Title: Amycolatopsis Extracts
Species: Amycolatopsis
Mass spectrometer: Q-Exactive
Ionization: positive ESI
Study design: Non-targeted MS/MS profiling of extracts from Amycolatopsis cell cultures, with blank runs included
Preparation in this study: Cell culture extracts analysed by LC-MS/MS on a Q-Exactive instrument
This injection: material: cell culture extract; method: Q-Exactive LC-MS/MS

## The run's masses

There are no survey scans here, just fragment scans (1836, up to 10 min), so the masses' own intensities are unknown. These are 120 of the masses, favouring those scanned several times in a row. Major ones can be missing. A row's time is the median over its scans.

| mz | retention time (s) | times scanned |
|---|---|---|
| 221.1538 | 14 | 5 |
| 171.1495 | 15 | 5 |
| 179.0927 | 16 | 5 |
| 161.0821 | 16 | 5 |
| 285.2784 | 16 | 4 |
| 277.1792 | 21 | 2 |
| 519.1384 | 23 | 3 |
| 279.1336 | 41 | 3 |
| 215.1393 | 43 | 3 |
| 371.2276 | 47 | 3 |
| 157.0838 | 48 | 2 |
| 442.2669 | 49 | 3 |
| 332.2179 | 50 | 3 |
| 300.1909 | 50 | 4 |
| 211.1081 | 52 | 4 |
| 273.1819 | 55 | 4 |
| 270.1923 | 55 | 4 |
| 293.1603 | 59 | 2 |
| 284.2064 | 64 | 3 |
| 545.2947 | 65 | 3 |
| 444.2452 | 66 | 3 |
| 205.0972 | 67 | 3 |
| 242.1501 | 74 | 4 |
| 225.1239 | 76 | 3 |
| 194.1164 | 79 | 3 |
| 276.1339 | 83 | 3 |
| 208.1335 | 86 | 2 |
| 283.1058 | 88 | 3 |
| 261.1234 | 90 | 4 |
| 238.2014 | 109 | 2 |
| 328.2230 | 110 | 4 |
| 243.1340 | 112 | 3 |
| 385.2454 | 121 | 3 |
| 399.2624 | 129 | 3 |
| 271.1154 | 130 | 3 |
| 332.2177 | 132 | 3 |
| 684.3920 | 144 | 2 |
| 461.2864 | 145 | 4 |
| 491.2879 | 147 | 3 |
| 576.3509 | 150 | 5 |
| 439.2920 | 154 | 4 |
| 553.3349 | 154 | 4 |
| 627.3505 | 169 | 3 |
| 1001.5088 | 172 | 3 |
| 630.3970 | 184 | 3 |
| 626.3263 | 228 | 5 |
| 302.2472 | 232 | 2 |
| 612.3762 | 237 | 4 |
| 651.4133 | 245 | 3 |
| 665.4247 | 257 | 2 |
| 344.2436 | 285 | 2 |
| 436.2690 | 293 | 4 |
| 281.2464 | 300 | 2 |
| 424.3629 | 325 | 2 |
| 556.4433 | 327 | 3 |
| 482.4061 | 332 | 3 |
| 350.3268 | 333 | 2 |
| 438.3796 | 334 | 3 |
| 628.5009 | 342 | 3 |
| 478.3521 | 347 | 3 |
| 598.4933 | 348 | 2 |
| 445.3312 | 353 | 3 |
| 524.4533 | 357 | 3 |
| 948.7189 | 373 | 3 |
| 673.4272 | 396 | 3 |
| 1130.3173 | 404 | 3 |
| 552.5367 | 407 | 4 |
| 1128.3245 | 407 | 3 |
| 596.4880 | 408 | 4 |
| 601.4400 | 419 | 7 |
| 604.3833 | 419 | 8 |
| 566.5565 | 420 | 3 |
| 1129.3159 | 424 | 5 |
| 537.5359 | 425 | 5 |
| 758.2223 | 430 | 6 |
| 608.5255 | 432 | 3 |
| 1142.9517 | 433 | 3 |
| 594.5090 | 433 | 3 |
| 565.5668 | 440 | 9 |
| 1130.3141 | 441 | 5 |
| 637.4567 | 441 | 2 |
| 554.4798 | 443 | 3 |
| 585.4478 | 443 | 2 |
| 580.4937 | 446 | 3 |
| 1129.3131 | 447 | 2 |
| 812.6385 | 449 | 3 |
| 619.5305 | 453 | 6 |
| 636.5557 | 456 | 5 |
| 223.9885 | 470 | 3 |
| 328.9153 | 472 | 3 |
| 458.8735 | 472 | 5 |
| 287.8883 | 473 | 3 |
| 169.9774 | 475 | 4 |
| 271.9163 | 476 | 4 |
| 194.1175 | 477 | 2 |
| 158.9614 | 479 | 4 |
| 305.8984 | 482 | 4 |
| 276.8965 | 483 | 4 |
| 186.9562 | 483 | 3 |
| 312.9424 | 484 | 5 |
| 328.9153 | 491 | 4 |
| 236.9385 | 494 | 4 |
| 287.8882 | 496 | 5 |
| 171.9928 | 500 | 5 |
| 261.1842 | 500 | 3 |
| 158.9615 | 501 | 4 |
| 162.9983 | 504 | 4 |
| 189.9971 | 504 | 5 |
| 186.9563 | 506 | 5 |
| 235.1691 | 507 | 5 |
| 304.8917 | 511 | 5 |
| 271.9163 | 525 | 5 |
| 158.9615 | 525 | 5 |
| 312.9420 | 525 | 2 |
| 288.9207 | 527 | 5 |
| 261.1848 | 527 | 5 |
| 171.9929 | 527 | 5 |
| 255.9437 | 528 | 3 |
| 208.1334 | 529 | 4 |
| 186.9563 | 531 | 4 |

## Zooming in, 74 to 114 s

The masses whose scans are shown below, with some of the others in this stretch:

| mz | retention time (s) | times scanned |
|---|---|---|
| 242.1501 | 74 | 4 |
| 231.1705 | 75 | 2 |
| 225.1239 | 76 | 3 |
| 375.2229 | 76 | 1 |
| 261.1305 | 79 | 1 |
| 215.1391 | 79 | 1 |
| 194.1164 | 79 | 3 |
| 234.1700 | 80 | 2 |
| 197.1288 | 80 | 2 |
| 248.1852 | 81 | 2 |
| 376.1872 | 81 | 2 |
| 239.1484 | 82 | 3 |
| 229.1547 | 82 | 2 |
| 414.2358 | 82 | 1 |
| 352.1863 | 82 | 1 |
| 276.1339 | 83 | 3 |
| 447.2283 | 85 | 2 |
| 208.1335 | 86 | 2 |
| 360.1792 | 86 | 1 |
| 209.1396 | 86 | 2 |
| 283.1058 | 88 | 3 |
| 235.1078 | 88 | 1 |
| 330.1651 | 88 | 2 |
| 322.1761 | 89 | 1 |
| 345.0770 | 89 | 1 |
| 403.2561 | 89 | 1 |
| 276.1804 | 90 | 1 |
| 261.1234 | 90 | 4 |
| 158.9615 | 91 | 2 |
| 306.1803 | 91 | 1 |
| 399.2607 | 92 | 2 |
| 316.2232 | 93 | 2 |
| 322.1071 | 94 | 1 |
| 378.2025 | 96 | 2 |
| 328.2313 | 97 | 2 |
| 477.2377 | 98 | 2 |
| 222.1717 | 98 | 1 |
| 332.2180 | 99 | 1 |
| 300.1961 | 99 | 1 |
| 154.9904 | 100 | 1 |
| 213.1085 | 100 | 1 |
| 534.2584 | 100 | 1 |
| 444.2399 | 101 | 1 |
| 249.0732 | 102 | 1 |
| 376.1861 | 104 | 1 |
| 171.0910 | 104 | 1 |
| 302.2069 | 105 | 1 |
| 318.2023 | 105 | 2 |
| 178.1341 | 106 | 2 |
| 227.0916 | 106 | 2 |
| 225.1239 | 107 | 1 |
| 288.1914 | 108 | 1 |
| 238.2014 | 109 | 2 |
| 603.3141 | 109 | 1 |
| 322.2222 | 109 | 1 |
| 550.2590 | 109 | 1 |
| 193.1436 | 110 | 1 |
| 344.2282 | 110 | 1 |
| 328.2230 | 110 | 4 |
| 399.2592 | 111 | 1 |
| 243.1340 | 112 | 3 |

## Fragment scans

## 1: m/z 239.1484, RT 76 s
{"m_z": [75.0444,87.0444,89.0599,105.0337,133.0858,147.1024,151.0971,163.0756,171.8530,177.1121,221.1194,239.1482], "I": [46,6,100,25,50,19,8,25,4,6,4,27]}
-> [M+H]+ of C10H22O6, probably pentaethylene glycol, OCCOCCOCCOCCOCCO.
Chance of each structure for C10H22O6 [M+H]+:
- pentaethylene glycol, OCCOCCOCCOCCOCCO 0.80
- something else 0.20
Peak formulas, by exact mass:
- m/z 239.1482 C10H23O6+ precursor
- m/z 177.1121 C8H17O4+ (*CCOCCOCCOCCO)
- m/z 151.0971 C6H15O4+ (*OCCOCCOCCO)
- m/z 147.1024 C7H15O3+ loss of C3H8O3
- m/z 133.0858 C6H13O3+ (*CCOCCOCCO)
- m/z 105.0337 C7H5O+
- m/z 89.0599 C4H9O2+ (*CCOCCO)
- m/z 87.0444 C4H7O2+
- m/z 75.0444 C3H7O2+

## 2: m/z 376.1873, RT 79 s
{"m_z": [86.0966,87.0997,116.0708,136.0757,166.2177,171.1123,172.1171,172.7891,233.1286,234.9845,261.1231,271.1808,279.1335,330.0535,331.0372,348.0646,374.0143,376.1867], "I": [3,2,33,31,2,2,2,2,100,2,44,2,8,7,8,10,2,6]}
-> Likely Pro-Tyr-Pro, O=C(NC(Cc1ccc(O)cc1)C(=O)N1CCCC1C(=O)O)C1CCCN1 or a close isomer (C19H25N3O5, [M+H]+).
Peak formulas, by exact mass:
- m/z 376.1867 C19H26N3O5+ precursor
- m/z 279.1335 C14H19N2O4+ loss of C5H7NO
- m/z 261.1231 C14H17N2O3+
- m/z 233.1286 C13H17N2O2+
- m/z 136.0757 C8H10NO+
- m/z 116.0708 C5H10NO2+

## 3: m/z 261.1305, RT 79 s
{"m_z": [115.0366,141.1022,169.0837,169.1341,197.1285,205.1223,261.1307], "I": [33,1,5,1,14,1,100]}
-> [M+Na]+ of C10H22O6, probably pentaethylene glycol, OCCOCCOCCOCCOCCO. Class: Organooxygen compounds. Another ion of the same compound would help confirm this.
Peak formulas, by exact mass:
- m/z 261.1307 C10H22NaO6+ precursor
- m/z 169.0837 C7H14NaO3+ loss of C3H8O3
- m/z 115.0366 C3H8NaO3+

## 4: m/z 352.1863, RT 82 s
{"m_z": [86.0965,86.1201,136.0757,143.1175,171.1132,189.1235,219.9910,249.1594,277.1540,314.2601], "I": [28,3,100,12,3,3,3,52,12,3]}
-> Tentatively Tyr-Leu-Gly, CC(C)CC(NC(=O)C(N)Cc1ccc(O)cc1)C(=O)NCC(=O)O or a related isomer (C17H25N3O5, [M+H]+).
Chance of each structure for C17H25N3O5 [M+H]+:
- Tyr-Leu-Gly, CC(C)CC(NC(=O)C(N)Cc1ccc(O)cc1)C(=O)NCC(=O)O 0.40
- Tyr-Ile-Gly, CCC(C)C(NC(=O)C(N)Cc1ccc(O)cc1)C(=O)NCC(=O)O 0.11
- something else 0.49
Peak formulas, by exact mass:
- m/z 277.1540 C15H21N2O3+ loss of C2H5NO2
- m/z 249.1594 C14H21N2O2+
- m/z 143.1175 C7H15N2O+
- m/z 136.0757 C8H10NO+
- m/z 86.0965 C5H12N+

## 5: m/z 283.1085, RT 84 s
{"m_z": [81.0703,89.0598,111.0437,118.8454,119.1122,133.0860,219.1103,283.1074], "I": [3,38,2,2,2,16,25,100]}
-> Likely formula C11H20N2O3S ([M+Na]+, ion C11H20N2NaO3S+). Another ion of the same compound would help confirm this.
Peak formulas, by exact mass:
- m/z 283.1074 C11H20N2NaO3S+ precursor
- m/z 219.1103 C10H16N2NaO2+ loss of CH4OS
- m/z 111.0437 C6H7O2+
- m/z 81.0703 C6H9+

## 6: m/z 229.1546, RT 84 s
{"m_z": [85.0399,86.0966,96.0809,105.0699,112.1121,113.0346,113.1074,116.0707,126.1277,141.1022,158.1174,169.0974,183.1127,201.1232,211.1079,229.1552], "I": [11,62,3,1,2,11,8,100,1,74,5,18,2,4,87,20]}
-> Tentatively 1-[(2S)-2-aminohexanoyl]pyrrolidine-2-carboxylic acid, CCCCC(N)C(=O)N1CCCC1C(=O)O or a related isomer (C11H20N2O3, [M+H]+). Class: Carboxylic acids and derivatives.
Peak formulas, by exact mass:
- m/z 229.1552 C11H21N2O3+ precursor
- m/z 169.0974 C8H13N2O2+ loss of C3H8O
- m/z 158.1174 C8H16NO2+ loss of C3H5NO
- m/z 141.1022 C7H13N2O+ loss of C4H8O2
- m/z 116.0707 C5H10NO2+
- m/z 113.1074 C6H13N2+
- m/z 113.0346 C4H5N2O2+
- m/z 86.0966 C5H12N+
- m/z 85.0399 C3H5N2O+

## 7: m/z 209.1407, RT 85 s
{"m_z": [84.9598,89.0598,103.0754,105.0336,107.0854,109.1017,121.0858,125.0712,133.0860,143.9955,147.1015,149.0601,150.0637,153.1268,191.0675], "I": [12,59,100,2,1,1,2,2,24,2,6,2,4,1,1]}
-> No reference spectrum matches. Formula: undetermined.

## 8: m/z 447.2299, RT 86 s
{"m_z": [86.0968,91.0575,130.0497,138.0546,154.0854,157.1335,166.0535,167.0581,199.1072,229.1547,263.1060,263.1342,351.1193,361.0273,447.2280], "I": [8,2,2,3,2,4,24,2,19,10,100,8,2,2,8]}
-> Likely formula C19H34N4O6S ([M+H]+, ion C19H35N4O6S+). Class: Polypeptides.
Peak formulas, by exact mass:
- m/z 447.2280 C19H35N4O6S+ precursor
- m/z 263.1060 C10H19N2O4S+
- m/z 229.1547 C11H21N2O3+
- m/z 199.1072 C9H15N2O3+
- m/z 166.0535 C5H12NO3S+
- m/z 157.1335 C8H17N2O+
- m/z 86.0968 C5H12N+

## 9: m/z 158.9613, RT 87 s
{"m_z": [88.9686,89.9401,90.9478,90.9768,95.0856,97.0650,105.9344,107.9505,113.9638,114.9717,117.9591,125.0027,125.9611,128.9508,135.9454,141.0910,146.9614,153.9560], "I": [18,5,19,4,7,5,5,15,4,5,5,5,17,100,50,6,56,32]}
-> Reads as salt cluster ion.

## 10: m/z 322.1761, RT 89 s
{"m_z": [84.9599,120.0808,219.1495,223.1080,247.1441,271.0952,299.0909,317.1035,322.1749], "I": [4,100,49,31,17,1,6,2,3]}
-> Likely Val-Phe-Gly, CC(C)C(N)C(=O)NC(Cc1ccccc1)C(=O)NCC(=O)O or a close isomer (C16H23N3O4, [M+H]+).
Peak formulas, by exact mass:
- m/z 322.1749 C16H24N3O4+ precursor
- m/z 247.1441 C14H19N2O2+ loss of C2H5NO2
- m/z 223.1080 C11H15N2O3+ loss of C5H9NO
- m/z 219.1495 C13H19N2O+
- m/z 120.0808 C8H10N+

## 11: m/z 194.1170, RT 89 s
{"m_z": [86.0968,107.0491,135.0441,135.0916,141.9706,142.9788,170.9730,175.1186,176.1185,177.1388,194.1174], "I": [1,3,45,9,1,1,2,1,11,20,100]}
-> The ion is C11H16NO2+. A better scan would help confirm this.
Peak formulas, by exact mass:
- m/z 194.1174 C11H16NO2+ precursor
- m/z 135.0441 C8H7O2+ loss of C3H9N
- m/z 107.0491 C7H7O+ loss of C4H9NO

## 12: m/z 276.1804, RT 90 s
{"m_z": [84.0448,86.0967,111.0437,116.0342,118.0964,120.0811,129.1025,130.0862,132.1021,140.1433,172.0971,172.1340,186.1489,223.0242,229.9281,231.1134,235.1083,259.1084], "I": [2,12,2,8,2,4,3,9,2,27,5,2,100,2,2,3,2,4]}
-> Best ion formula, uncertain: C13H26NO5+.
Peak formulas, by exact mass:
- m/z 186.1489 C10H20NO2+ loss of C3H6O3
- m/z 172.0971 C8H14NO3+
- m/z 140.1433 C9H18N+
- m/z 130.0862 C6H12NO2+
- m/z 120.0811 C8H10N+
- m/z 116.0342 C4H6NO3+
- m/z 86.0967 C5H12N+

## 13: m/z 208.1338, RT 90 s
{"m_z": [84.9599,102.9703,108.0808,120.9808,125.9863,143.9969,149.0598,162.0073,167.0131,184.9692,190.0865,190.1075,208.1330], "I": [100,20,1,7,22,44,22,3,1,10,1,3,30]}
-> Best ion formula, uncertain: C12H18NO2+. Much of the strong signal is not assigned to this ion.

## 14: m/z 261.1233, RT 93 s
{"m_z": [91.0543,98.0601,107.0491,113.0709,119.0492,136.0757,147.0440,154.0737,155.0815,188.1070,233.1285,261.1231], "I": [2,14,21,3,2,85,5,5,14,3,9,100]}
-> Elutes with scan 5, and the two masses fit one molecule, C11H20N2O3S, as [M+Na]+ there and [M+H]+ here. From this scan alone: cyclo(tyrosyl-prolyl), C14H16N2O3, [M+H]+, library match (level 2). SMILES O=C1C(Cc2ccc(O)cc2)N=C(O)C2CCCN12 Stereochemistry is not determined.
Peak formulas, by exact mass:
- m/z 261.1231 C14H17N2O3+ precursor
- m/z 233.1285 C13H17N2O2+ loss of CO
- m/z 188.1070 C12H14NO+ loss of C2H3NO2
- m/z 155.0815 C7H11N2O2+ (*C1N=C(O)C2CCCN2C1=O)
- m/z 147.0440 C9H7O2+
- m/z 136.0757 C8H10NO+ tyrosine immonium
- m/z 119.0492 C8H7O+
- m/z 113.0709 C5H9N2O+
- m/z 107.0491 C7H7O+ hydroxybenzyl
- m/z 98.0601 C5H8NO+

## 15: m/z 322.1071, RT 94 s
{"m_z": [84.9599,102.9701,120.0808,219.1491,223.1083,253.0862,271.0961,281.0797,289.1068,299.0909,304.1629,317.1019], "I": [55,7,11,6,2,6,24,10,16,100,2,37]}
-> Likely calcium adduct ion: CaC13H20N3O4+.

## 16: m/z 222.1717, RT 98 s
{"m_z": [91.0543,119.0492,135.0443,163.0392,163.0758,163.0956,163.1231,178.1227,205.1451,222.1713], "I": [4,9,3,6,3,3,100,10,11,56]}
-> Likely formula C11H19N5 ([M+H]+, ion C11H20N5+).
Peak formulas, by exact mass:
- m/z 222.1713 C11H20N5+ precursor
- m/z 205.1451 C11H17N4+ loss of NH3
- m/z 163.1231 C10H15N2+ loss of CH5N3

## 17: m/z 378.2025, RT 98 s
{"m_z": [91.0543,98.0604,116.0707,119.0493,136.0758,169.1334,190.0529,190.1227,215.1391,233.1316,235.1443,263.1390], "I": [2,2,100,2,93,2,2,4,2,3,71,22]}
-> Likely formula C19H27N3O5 ([M+H]+, ion C19H28N3O5+). Class: Carboxylic acids and derivatives.
Chance of each structure for C19H27N3O5 [M+H]+:
- Val-Tyr-Pro, CC(C)C(N)C(=O)NC(Cc1ccc(O)cc1)C(=O)N1CCCC1C(=O)O 0.27
- Tyr-Val-Pro, CC(C)C(NC(=O)C(N)Cc1ccc(O)cc1)C(=O)N1CCCC1C(=O)O 0.20
- something else 0.53
Peak formulas, by exact mass:
- m/z 263.1390 C14H19N2O3+
- m/z 235.1443 C13H19N2O2+
- m/z 190.1227 C12H16NO+
- m/z 136.0758 C8H10NO+
- m/z 116.0707 C5H10NO2+

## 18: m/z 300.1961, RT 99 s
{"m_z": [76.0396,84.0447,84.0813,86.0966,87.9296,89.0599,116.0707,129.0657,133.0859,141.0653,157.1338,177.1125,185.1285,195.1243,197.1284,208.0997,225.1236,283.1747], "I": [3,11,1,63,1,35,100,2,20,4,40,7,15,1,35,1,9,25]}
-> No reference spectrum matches. Formula: undetermined. Fragments with one fitting formula: 116.0707 C5H10NO2+, 89.0599 C4H9O2+, 86.0966 C5H12N+, 84.0447 C4H6NO+.

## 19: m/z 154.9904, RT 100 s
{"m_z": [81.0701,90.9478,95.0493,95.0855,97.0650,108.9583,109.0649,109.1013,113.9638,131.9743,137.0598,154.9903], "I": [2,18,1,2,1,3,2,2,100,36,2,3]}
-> Likely iron adduct ion: FeC4H7N2O+.

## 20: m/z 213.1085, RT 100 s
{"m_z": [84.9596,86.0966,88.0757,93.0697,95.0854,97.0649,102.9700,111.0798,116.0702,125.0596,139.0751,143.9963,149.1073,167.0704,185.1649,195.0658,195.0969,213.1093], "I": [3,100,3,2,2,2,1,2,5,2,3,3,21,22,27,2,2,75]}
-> Likely formula C7H12N6O2 ([M+H]+, ion C7H13N6O2+). A better scan would help confirm this.
Chance of each structure for C7H12N6O2 [M+H]+:
- COC(=O)CCNc1nc(N)nc(N)n1 (in silico) 0.10
- something else 0.90

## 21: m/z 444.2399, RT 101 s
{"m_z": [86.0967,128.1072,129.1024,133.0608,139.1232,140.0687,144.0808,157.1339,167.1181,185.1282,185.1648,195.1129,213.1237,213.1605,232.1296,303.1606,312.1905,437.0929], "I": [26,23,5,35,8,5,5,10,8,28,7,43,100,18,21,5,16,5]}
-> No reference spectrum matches. Formula: undetermined. Fragments with one fitting formula: 167.1181 C9H15N2O+, 157.1339 C8H17N2O+, 144.0808 C10H10N+, 139.1232 C8H15N2+, 129.1024 C6H13N2O+, 128.1072 C7H14NO+, 86.0967 C5H12N+.

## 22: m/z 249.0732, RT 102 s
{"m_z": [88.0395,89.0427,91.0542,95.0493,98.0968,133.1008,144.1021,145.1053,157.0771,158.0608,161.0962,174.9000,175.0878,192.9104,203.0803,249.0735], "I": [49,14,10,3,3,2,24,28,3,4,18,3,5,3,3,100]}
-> The ion is C11H14NaO5+. Another ion of the same compound would help confirm this.

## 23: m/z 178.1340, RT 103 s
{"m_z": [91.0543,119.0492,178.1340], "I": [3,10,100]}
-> Best ion formula, uncertain: C10H16N3+.

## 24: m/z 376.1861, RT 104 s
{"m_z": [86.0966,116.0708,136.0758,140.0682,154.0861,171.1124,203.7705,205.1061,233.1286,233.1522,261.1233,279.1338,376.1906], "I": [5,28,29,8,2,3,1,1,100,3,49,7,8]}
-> Likely Pro-Tyr-Pro, O=C(NC(Cc1ccc(O)cc1)C(=O)N1CCCC1C(=O)O)C1CCCN1 or a close isomer (C19H25N3O5, [M+H]+).
Peak formulas, by exact mass:
- m/z 376.1906 C19H26N3O5+ precursor
- m/z 279.1338 C14H19N2O4+ loss of C5H7NO
- m/z 261.1233 C14H17N2O3+
- m/z 233.1286 C13H17N2O2+
- m/z 136.0758 C8H10NO+
- m/z 116.0708 C5H10NO2+
- m/z 86.0966 C5H12N+

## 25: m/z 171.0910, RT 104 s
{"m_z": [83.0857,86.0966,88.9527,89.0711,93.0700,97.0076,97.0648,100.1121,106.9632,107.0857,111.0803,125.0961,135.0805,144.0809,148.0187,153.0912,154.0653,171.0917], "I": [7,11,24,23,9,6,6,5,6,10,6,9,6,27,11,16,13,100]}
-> Best ion formula, uncertain: C11H11N2+. This spectrum alone may not be enough to confirm it.

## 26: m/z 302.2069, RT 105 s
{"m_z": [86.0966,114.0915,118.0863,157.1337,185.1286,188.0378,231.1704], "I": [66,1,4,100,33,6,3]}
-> Tentatively Ala-Ile-Val, CCC(C)C(NC(=O)C(C)N)C(=O)NC(C(=O)O)C(C)C or a related isomer (C14H27N3O4, [M+H]+).
Peak formulas, by exact mass:
- m/z 185.1286 C9H17N2O2+
- m/z 157.1337 C8H17N2O+
- m/z 86.0966 C5H12N+

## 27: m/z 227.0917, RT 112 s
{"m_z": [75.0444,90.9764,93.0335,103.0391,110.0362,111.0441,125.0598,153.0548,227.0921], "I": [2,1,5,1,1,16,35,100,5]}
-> Likely formula C11H14O5 ([M+H]+, ion C11H15O5+).
Chance of each structure for C11H14O5 [M+H]+:
- 2-(4-hydroxy-3-methoxyphenyl)-1,3-dioxan-5-ol, COc1cc(C2OCC(O)CO2)ccc1O 0.13
- something else 0.87
Peak formulas, by exact mass:
- m/z 227.0921 C11H15O5+ precursor
- m/z 153.0548 C8H9O3+ loss of C3H6O2
- m/z 125.0598 C7H9O2+
- m/z 111.0441 C6H7O2+
- m/z 93.0335 C6H5O+

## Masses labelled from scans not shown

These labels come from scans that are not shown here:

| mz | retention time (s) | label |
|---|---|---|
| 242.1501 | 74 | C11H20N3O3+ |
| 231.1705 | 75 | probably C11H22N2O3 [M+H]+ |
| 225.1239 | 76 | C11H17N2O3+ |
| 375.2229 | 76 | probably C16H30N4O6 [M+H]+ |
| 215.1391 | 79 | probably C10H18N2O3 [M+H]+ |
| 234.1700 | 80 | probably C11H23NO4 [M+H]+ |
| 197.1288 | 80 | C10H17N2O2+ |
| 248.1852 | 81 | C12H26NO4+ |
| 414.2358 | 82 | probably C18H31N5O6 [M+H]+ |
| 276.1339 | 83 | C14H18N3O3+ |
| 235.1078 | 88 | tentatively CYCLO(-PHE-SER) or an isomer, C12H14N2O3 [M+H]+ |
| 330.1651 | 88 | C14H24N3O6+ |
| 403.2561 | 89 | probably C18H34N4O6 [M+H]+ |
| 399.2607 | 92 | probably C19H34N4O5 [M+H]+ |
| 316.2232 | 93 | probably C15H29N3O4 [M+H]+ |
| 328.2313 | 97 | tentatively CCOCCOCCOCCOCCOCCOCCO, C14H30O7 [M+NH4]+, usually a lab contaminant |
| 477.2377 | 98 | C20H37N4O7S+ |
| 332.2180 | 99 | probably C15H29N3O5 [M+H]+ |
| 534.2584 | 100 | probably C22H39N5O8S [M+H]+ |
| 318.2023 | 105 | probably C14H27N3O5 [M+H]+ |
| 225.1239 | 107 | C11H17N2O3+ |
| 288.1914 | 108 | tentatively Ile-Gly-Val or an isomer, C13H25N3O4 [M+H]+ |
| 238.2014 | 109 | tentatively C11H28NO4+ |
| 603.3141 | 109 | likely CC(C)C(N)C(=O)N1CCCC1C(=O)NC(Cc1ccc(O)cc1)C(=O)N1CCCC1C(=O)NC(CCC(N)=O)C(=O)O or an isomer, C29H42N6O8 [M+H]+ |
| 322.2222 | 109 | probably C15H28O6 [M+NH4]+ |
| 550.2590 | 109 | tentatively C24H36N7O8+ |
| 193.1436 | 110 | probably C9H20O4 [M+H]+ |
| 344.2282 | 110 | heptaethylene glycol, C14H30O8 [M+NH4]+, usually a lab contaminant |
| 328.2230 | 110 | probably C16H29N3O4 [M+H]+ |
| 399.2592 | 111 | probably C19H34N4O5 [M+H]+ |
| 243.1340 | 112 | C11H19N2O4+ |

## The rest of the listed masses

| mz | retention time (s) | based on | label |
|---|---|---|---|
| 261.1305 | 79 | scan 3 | likely pentaethylene glycol, C10H22O6 [M+Na]+, usually a lab contaminant |
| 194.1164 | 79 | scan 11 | probably C11H16NO2+ |
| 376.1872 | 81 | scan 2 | likely Pro-Tyr-Pro or an isomer, C19H25N3O5 [M+H]+ |
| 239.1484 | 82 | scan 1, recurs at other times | likely pentaethylene glycol, C10H22O6 [M+H]+, usually a lab contaminant (perhaps background, or a peak's tail) |
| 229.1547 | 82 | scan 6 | tentatively 1-[(2S)-2-aminohexanoyl]pyrrolidine-2-carboxylic acid or an isomer, C11H20N2O3 [M+H]+ |
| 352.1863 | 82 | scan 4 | tentatively Tyr-Leu-Gly or an isomer, C17H25N3O5 [M+H]+ |
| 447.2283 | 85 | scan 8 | probably C19H34N4O6S [M+H]+ |
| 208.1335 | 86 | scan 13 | tentatively C12H18NO2+ (the spectrum may be mixed) |
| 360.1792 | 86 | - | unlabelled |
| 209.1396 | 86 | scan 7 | unlabelled |
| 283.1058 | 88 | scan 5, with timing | probably C11H20N2O3S [M+Na]+, though it may just be [M+Na]+ of the molecule that gives 261.1234 (putatively cyclo(tyrosyl-prolyl)) |
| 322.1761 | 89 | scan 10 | likely Val-Phe-Gly or an isomer, C16H23N3O4 [M+H]+ |
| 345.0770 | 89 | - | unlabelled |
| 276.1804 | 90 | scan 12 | tentatively C13H26NO5+ |
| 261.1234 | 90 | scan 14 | putatively cyclo(tyrosyl-prolyl), C14H16N2O3 [M+H]+ |
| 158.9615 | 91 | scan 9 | probably a salt cluster ion |
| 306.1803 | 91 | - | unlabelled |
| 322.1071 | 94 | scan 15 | probably a calcium adduct ion |
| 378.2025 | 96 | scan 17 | probably C19H27N3O5 [M+H]+ |
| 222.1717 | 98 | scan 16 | probably C11H19N5 [M+H]+ |
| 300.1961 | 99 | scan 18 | unlabelled |
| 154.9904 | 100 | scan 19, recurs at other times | probably an iron adduct ion (perhaps background, or a peak's tail) |
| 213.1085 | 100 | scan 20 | probably C7H12N6O2 [M+H]+ |
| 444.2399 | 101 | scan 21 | unlabelled |
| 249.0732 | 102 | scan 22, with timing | probably [M+Na]+ of the molecule that gives 227.0916 (C11H14O5) |
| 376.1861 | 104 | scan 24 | likely Pro-Tyr-Pro or an isomer, C19H25N3O5 [M+H]+ |
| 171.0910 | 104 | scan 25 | tentatively C11H11N2+ |
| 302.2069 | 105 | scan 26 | tentatively Ala-Ile-Val or an isomer, C14H27N3O4 [M+H]+ |
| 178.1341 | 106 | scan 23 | tentatively C10H16N3+ |
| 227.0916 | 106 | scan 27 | probably C11H14O5 [M+H]+ |

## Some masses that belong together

- At 106 s, 2 masses probably come from one molecule, C11H14O5: 227.0916 [M+H]+ and 249.0732 [M+Na]+.